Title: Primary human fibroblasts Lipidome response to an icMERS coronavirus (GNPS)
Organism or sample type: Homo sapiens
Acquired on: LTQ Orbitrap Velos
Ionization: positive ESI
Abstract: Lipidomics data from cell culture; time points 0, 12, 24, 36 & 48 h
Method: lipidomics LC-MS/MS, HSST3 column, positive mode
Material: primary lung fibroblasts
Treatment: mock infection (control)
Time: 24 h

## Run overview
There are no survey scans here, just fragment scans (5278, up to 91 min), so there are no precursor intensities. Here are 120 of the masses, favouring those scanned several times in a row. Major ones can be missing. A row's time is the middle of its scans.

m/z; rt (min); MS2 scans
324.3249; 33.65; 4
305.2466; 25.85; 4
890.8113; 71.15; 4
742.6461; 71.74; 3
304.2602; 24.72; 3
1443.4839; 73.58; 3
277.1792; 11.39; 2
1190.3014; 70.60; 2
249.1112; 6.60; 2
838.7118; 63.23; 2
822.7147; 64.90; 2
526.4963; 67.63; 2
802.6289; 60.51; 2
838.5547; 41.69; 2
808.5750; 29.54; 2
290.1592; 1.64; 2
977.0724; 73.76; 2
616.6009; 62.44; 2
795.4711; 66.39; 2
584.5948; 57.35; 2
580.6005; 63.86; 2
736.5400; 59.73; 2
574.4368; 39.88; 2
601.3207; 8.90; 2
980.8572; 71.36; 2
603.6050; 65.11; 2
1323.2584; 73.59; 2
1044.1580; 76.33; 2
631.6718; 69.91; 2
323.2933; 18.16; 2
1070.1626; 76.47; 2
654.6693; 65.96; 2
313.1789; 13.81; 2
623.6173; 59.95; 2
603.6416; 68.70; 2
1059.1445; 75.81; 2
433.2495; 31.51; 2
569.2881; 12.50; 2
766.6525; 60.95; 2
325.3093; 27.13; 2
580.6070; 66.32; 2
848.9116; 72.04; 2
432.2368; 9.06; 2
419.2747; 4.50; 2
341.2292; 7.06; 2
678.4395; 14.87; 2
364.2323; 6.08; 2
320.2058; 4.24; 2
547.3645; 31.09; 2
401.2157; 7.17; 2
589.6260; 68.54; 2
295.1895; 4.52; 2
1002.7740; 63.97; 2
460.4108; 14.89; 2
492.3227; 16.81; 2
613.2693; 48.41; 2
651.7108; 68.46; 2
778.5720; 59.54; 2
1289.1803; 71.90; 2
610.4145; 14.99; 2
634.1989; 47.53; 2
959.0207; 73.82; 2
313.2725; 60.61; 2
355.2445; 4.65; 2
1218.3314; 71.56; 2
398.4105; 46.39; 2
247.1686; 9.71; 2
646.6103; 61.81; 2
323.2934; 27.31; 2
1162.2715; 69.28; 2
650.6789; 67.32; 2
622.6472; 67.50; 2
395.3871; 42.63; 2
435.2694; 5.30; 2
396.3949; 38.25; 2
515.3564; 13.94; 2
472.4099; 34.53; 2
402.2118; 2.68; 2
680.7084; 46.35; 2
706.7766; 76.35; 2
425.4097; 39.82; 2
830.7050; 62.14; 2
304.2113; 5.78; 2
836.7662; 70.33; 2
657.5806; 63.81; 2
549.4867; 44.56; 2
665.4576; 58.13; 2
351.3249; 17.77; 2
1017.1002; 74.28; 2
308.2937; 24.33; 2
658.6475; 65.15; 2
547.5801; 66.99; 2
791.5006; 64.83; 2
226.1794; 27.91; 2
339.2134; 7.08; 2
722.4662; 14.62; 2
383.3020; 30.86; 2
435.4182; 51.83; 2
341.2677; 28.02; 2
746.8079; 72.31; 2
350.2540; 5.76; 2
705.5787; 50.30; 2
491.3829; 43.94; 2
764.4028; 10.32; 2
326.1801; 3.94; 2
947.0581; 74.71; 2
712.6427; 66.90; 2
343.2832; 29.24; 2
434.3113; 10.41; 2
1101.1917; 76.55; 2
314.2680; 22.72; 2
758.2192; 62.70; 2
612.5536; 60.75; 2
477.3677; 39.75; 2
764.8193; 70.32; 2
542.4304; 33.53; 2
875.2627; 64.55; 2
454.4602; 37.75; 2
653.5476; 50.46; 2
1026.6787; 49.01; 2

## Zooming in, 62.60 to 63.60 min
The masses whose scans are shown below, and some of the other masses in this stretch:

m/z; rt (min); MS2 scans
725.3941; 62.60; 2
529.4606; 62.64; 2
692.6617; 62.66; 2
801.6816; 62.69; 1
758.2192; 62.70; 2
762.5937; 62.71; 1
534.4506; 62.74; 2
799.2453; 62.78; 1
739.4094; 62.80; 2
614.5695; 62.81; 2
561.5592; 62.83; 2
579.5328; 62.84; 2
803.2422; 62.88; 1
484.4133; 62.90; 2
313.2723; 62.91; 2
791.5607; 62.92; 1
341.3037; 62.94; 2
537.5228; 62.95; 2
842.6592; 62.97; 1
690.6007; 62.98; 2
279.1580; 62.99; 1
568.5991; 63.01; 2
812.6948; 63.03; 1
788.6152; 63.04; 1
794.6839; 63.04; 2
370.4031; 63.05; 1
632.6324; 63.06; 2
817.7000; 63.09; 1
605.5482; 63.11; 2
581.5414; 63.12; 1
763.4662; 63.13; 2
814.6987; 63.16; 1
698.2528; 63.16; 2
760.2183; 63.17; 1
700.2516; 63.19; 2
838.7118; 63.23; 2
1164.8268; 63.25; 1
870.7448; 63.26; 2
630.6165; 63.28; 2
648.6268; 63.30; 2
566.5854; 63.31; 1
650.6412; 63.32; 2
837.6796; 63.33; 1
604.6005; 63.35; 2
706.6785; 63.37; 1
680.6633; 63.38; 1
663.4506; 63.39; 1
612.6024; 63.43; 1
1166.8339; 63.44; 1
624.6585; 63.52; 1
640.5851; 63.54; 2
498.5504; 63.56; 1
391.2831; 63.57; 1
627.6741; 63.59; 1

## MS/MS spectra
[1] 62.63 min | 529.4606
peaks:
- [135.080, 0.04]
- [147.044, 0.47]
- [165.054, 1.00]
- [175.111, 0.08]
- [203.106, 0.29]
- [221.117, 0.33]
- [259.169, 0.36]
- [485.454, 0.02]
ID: Fragment formulas: 259.169 C17H23O2+, 165.054 C9H9O3+, 147.044 C9H7O2+. Composition C35H61O3+; not identified further. Confidence 0.99.

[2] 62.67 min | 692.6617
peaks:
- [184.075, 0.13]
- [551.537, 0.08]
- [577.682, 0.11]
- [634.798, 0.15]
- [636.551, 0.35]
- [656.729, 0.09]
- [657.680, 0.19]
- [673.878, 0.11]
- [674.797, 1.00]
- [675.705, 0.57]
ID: Reads as inorganic or metal-containing ion. Confidence 0.65.

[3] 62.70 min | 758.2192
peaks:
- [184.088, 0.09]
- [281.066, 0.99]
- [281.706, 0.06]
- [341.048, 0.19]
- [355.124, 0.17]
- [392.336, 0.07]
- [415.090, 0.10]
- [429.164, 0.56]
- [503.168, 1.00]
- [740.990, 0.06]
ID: Reads as siloxane background ion. This scan alone may not settle the call. Confidence 0.93.

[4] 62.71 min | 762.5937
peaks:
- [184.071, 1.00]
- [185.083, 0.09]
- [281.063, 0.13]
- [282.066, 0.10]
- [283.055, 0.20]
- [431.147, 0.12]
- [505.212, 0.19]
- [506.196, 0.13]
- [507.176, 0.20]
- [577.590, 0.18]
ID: Level 3: PC 34:0 | C42H84NO8P | [M+H]+.

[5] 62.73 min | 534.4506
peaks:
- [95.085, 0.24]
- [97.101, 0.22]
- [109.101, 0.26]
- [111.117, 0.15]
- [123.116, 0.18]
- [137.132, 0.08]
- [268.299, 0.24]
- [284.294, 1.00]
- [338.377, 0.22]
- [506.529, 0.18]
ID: Best ion formula, uncertain: C33H60NO4+. Confidence 0.57.

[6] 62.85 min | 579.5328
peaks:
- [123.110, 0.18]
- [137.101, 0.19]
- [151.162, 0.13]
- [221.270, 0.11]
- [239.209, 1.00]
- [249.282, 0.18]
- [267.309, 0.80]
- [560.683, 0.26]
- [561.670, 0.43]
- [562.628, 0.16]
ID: Composition C37H71O4+; not identified further. This scan alone may not settle the call.

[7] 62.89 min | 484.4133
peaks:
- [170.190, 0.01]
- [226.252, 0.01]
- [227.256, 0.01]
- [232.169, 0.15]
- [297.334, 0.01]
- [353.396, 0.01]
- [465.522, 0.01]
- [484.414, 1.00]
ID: Tentative formulas, best first: C32H54NO2+, score 0.67. The first would be C32H53NO2 as [M+H]+. Under C32H54NO2+: assigned product ions: 232.169 C15H22NO+, 170.190 C11H24N+.

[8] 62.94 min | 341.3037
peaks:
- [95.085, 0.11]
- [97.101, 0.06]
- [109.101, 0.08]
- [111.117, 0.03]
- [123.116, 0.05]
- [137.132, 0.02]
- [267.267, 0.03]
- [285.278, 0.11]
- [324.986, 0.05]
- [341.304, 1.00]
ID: Assigned ions: 285.278 C18H37O2+, 109.101 C8H13+, 97.101 C7H13+, 95.085 C7H11+. Composition C21H41O3+; not identified further. Confidence 1.00. Class: Glycerolipids.

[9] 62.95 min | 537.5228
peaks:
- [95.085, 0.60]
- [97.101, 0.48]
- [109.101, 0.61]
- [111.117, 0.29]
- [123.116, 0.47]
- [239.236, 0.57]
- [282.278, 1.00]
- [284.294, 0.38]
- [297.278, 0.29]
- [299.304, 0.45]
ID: Small ions: 123.116 C9H15+, 111.117 C8H15+, 109.101 C8H13+, 97.101 C7H13+, 95.085 C7H11+.

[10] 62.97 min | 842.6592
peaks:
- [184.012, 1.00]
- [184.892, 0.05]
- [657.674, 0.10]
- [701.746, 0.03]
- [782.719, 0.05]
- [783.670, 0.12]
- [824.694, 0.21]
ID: Likely formula C48H92NO8P ([M+H]+, ion C48H93NO8P+). This scan alone may not settle the call. Confidence 0.90.

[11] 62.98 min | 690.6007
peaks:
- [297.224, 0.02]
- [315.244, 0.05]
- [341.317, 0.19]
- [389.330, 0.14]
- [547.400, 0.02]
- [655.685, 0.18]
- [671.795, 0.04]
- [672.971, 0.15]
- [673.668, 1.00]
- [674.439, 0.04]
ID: Composition C43H80NO5+; not identified further. This scan alone may not settle the call. Some main peaks are unassigned, so the spectrum may be mixed.

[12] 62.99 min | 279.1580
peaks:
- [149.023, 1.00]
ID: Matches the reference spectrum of Dibutyl phthalate. Formula C16H22O4, ion [M+H]+, structure CCCCOC(=O)c1ccccc1C(=O)OCCCC. Stereochemistry is not determined. Belongs to Benzene and substituted derivatives.

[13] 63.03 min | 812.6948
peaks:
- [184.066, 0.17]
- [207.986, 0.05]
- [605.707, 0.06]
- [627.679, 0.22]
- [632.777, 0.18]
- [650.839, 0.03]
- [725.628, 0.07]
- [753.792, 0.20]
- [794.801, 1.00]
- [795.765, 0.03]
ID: Fragment formulas: 725.628 C44H85O7+, 627.679 C45H87+. Best ion formula, uncertain: C48H94NO8+. Some main peaks are unassigned, so the spectrum may be mixed.

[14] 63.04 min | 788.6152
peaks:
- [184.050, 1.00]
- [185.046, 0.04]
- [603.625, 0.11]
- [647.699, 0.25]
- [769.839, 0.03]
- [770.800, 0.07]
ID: Best ion formula, uncertain: C44H87NO8P+. This scan alone may not settle the call.

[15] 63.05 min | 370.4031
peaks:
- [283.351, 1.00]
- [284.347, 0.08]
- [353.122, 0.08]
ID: Best ion formula, uncertain: C24H52NO+. Some main peaks are unassigned, so the spectrum may be mixed.

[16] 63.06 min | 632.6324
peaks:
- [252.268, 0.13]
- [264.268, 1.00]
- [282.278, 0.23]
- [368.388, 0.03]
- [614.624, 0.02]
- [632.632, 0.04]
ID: Assigned product ions: 282.278 C18H36NO+, 264.268 C18H34N+, 252.268 C17H34N+. Cer 18:1;O2/24:0, C42H83NO3, [M+H-H2O]+; ceramide by its class-specific fragments.

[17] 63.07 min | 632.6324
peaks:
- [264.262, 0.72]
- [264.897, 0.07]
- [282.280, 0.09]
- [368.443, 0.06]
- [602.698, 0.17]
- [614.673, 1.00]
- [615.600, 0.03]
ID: Composition C42H82NO2+; not identified further. This scan alone may not settle the call. Some main peaks are unassigned, so the spectrum may be mixed.

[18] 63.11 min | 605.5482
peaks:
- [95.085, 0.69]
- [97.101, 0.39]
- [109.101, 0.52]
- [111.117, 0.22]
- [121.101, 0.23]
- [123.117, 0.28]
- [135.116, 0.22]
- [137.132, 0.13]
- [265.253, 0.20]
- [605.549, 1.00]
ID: Fragments: 135.116 C10H15+, 123.117 C9H15+, 121.101 C9H13+, 109.101 C8H13+, 97.101 C7H13+, 95.085 C7H11+. Composition C39H73O4+; not identified further. Confidence 1.00. Class: Glycerolipids.

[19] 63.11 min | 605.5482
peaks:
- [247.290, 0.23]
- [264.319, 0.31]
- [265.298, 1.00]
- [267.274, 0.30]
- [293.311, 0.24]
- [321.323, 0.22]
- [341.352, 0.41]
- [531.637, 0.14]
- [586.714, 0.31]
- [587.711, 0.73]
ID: Composition C39H73O4+; not identified further. This scan alone may not settle the call.

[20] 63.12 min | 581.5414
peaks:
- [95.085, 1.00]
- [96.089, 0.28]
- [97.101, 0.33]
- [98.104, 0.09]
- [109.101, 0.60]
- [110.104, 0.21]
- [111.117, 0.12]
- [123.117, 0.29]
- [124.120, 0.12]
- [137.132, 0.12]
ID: Small ions: 123.117 C9H15+, 111.117 C8H15+, 109.101 C8H13+, 97.101 C7H13+, 95.085 C7H11+.

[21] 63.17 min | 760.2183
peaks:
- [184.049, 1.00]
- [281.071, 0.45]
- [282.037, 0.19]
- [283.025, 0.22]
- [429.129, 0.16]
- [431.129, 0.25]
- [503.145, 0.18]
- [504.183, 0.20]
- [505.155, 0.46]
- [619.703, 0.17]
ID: Reads as siloxane background ion. This scan alone may not settle the call. Confidence 0.93.

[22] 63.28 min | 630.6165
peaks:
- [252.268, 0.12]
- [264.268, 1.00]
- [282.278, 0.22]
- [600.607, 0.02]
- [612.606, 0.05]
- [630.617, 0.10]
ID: Peaks explained: 612.606 C42H78NO+, 282.278 C18H36NO+, 264.268 C18H34N+, 252.268 C17H34N+. Composition C42H80NO2+; not identified further. Confidence 1.00. Class: Sphingolipids.

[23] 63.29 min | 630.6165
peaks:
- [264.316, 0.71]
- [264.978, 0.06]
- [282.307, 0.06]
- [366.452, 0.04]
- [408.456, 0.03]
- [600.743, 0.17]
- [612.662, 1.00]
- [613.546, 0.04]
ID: Composition C42H80NO2+; not identified further. This scan alone may not settle the call. Some main peaks are unassigned, so the spectrum may be mixed.

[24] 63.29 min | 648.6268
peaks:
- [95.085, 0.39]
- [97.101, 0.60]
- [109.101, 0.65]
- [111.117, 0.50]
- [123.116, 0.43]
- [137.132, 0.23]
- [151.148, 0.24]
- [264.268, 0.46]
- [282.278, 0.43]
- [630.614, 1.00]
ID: Fragment formulas: 630.614 C42H80NO2+, 282.278 C18H36NO+, 264.268 C18H34N+, 111.117 C8H15+, 109.101 C8H13+, 97.101 C7H13+. Fragments are those of a ceramide. Mass fits Cer 18:1;O2/24:1, C42H81NO3, as [M+H]+. Double-bond positions are not determined.

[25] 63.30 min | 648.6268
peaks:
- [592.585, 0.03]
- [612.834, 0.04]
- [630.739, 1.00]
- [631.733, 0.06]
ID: Best ion formula, uncertain: C42H82NO3+. Some main peaks are unassigned, so the spectrum may be mixed.

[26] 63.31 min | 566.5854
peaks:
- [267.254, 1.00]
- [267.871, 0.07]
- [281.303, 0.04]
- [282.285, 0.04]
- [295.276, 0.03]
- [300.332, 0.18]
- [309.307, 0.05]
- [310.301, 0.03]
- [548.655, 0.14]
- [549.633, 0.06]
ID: Likely formula C37H75NO2 ([M+H]+, ion C37H76NO2+). This scan alone may not settle the call. Confidence 0.85.

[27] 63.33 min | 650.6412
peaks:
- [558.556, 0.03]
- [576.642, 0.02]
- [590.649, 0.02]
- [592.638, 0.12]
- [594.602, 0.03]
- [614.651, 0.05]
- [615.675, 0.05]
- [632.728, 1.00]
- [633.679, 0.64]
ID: Best ion formula, uncertain: C42H84NO3+. This scan alone may not settle the call. Some main peaks are unassigned, so the spectrum may be mixed.

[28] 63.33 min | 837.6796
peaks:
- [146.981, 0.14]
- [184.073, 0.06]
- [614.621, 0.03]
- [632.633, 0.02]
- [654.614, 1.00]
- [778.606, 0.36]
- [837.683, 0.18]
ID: Precursor loses C3H9N to 778.606. Assigned product ions: 778.606 C44H86NNaO6P+, 146.981 C2H5NaO4P+. Likely the lipid SM 42:1;O2 (C47H95N2O6P, [M+Na]+). Confidence 0.83.

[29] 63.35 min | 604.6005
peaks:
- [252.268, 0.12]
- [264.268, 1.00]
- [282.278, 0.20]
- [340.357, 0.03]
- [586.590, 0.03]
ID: Fragments: 282.278 C18H36NO+, 264.268 C18H34N+, 252.268 C17H34N+. [M+H-H2O]+ of Cer 18:1;O2/22:0, C40H79NO3 (rule-based lipid annotation).

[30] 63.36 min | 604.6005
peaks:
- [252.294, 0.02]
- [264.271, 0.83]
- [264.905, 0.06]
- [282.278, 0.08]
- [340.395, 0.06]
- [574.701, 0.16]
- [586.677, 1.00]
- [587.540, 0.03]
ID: Composition C40H78NO2+; not identified further. This scan alone may not settle the call. Some main peaks are unassigned, so the spectrum may be mixed.

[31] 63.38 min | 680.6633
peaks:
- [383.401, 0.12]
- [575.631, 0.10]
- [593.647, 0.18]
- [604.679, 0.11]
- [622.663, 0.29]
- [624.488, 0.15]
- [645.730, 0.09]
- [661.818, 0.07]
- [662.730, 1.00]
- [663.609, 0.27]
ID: Reads as inorganic or metal-containing ion. Confidence 0.65.

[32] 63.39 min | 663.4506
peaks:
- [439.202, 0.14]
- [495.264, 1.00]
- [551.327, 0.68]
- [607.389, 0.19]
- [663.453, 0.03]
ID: Precursor loses C4H8 to 607.389. Assigned ions: 551.327 C34H48O4P+, 495.264 C30H40O4P+. Likely Tris(2,4-di-tert-butylphenyl)phosphate, CC(C)(C)c1ccc(OP(=O)(Oc2ccc(C(C)(C)C)cc2C(C)(C)C)Oc2ccc(C(C)(C)C)cc2C(C)(C)C)c(C(C)(C)C)c1 or a close isomer (C42H63O4P, [M+H]+). Confidence 0.75. Class: Organic phosphoric acids and derivatives.
Possible structures for C42H63O4P [M+H]+ (probability):
- 0.40 Tris(2,4-di-tert-butylphenyl)phosphate, CC(C)(C)c1ccc(OP(=O)(Oc2ccc(C(C)(C)C)cc2C(C)(C)C)Oc2ccc(C(C)(C)C)cc2C(C)(C)C)c(C(C)(C)C)c1
- 0.04 tris(3,5-ditert-butylphenyl) phosphate, CC(C)(C)c1cc(OP(=O)(Oc2cc(C(C)(C)C)cc(C(C)(C)C)c2)Oc2cc(C(C)(C)C)cc(C(C)(C)C)c2)cc(C(C)(C)C)c1
- 0.56 not listed

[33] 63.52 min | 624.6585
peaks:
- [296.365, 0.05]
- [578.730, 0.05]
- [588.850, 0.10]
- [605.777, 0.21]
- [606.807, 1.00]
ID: Reads as inorganic or metal-containing ion. Confidence 0.80.

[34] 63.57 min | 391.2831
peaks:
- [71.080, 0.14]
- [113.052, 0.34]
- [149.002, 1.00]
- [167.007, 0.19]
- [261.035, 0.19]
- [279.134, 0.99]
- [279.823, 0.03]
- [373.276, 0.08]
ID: Best ion formula, uncertain: C24H39O4+. This scan alone may not settle the call. Some main peaks are unassigned, so the spectrum may be mixed.

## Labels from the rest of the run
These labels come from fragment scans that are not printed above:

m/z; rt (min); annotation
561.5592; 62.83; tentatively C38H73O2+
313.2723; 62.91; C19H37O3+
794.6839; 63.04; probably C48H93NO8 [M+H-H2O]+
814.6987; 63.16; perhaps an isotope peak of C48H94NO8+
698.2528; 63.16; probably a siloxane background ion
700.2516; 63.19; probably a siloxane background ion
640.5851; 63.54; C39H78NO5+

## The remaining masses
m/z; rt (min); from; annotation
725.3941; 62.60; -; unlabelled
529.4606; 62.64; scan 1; C35H61O3+
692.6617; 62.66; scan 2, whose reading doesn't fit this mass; unlabelled
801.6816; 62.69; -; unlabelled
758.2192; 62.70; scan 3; probably a siloxane background ion
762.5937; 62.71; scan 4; PC 34:0, C42H84NO8P [M+H]+
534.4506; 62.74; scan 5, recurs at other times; tentatively C33H60NO4+ (perhaps background, or a peak's tail)
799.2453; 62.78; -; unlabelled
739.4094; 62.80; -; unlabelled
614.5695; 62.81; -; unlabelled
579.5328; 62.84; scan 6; probably C37H71O4+
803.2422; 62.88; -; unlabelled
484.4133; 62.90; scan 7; unlabelled
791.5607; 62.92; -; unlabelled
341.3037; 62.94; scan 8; C21H41O3+
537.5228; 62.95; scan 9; unlabelled
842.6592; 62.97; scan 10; probably C48H92NO8P [M+H]+
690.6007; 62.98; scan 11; probably C43H80NO5+ (the spectrum may be mixed)
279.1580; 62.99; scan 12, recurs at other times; putatively Dibutyl phthalate or an isomer, C16H22O4 [M+H]+, usually a lab contaminant (perhaps background, or a peak's tail)
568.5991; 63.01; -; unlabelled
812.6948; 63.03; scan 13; tentatively C48H94NO8+ (the spectrum may be mixed)
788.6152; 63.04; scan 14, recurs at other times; tentatively C44H87NO8P+ (perhaps background, or a peak's tail)
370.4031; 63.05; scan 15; tentatively C24H52NO+ (the spectrum may be mixed)
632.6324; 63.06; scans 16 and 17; Cer 18:1;O2/24:0, C42H83NO3 [M+H-H2O]+
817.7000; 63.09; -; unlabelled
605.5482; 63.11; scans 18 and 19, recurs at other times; C39H73O4+ (perhaps background, or a peak's tail)
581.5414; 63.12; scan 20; unlabelled
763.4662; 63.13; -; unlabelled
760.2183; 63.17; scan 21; probably a siloxane background ion
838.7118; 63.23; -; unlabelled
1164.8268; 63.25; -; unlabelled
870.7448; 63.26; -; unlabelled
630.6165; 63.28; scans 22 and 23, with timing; probably [M+H-H2O]+ of the molecule that gives 648.6268 (Cer 18:1;O2/24:1)
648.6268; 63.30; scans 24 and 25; Cer 18:1;O2/24:1, C42H81NO3 [M+H]+
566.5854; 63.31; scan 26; probably C37H75NO2 [M+H]+
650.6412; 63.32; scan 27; tentatively C42H84NO3+ (the spectrum may be mixed)
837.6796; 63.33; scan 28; likely SM 42:1;O2, C47H95N2O6P [M+Na]+
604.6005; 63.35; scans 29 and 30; Cer 18:1;O2/22:0, C40H79NO3 [M+H-H2O]+
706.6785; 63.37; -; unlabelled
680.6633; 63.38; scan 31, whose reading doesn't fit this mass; unlabelled
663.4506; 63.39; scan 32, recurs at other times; likely Tris(2,4-di-tert-butylphenyl)phosphate or an isomer, C42H63O4P [M+H]+, usually a lab contaminant (perhaps background, or a peak's tail)
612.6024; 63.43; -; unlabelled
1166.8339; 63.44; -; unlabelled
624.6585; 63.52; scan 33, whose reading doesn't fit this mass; unlabelled
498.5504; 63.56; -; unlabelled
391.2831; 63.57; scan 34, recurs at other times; tentatively C24H39O4+ (the spectrum may be mixed) (perhaps background, or a peak's tail)
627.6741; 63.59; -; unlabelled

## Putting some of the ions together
- At 63.30 min, 2 masses probably come from one molecule, Cer 18:1;O2/24:1 (C42H81NO3): 648.6268 [M+H]+ and 630.6165 [M+H-H2O]+.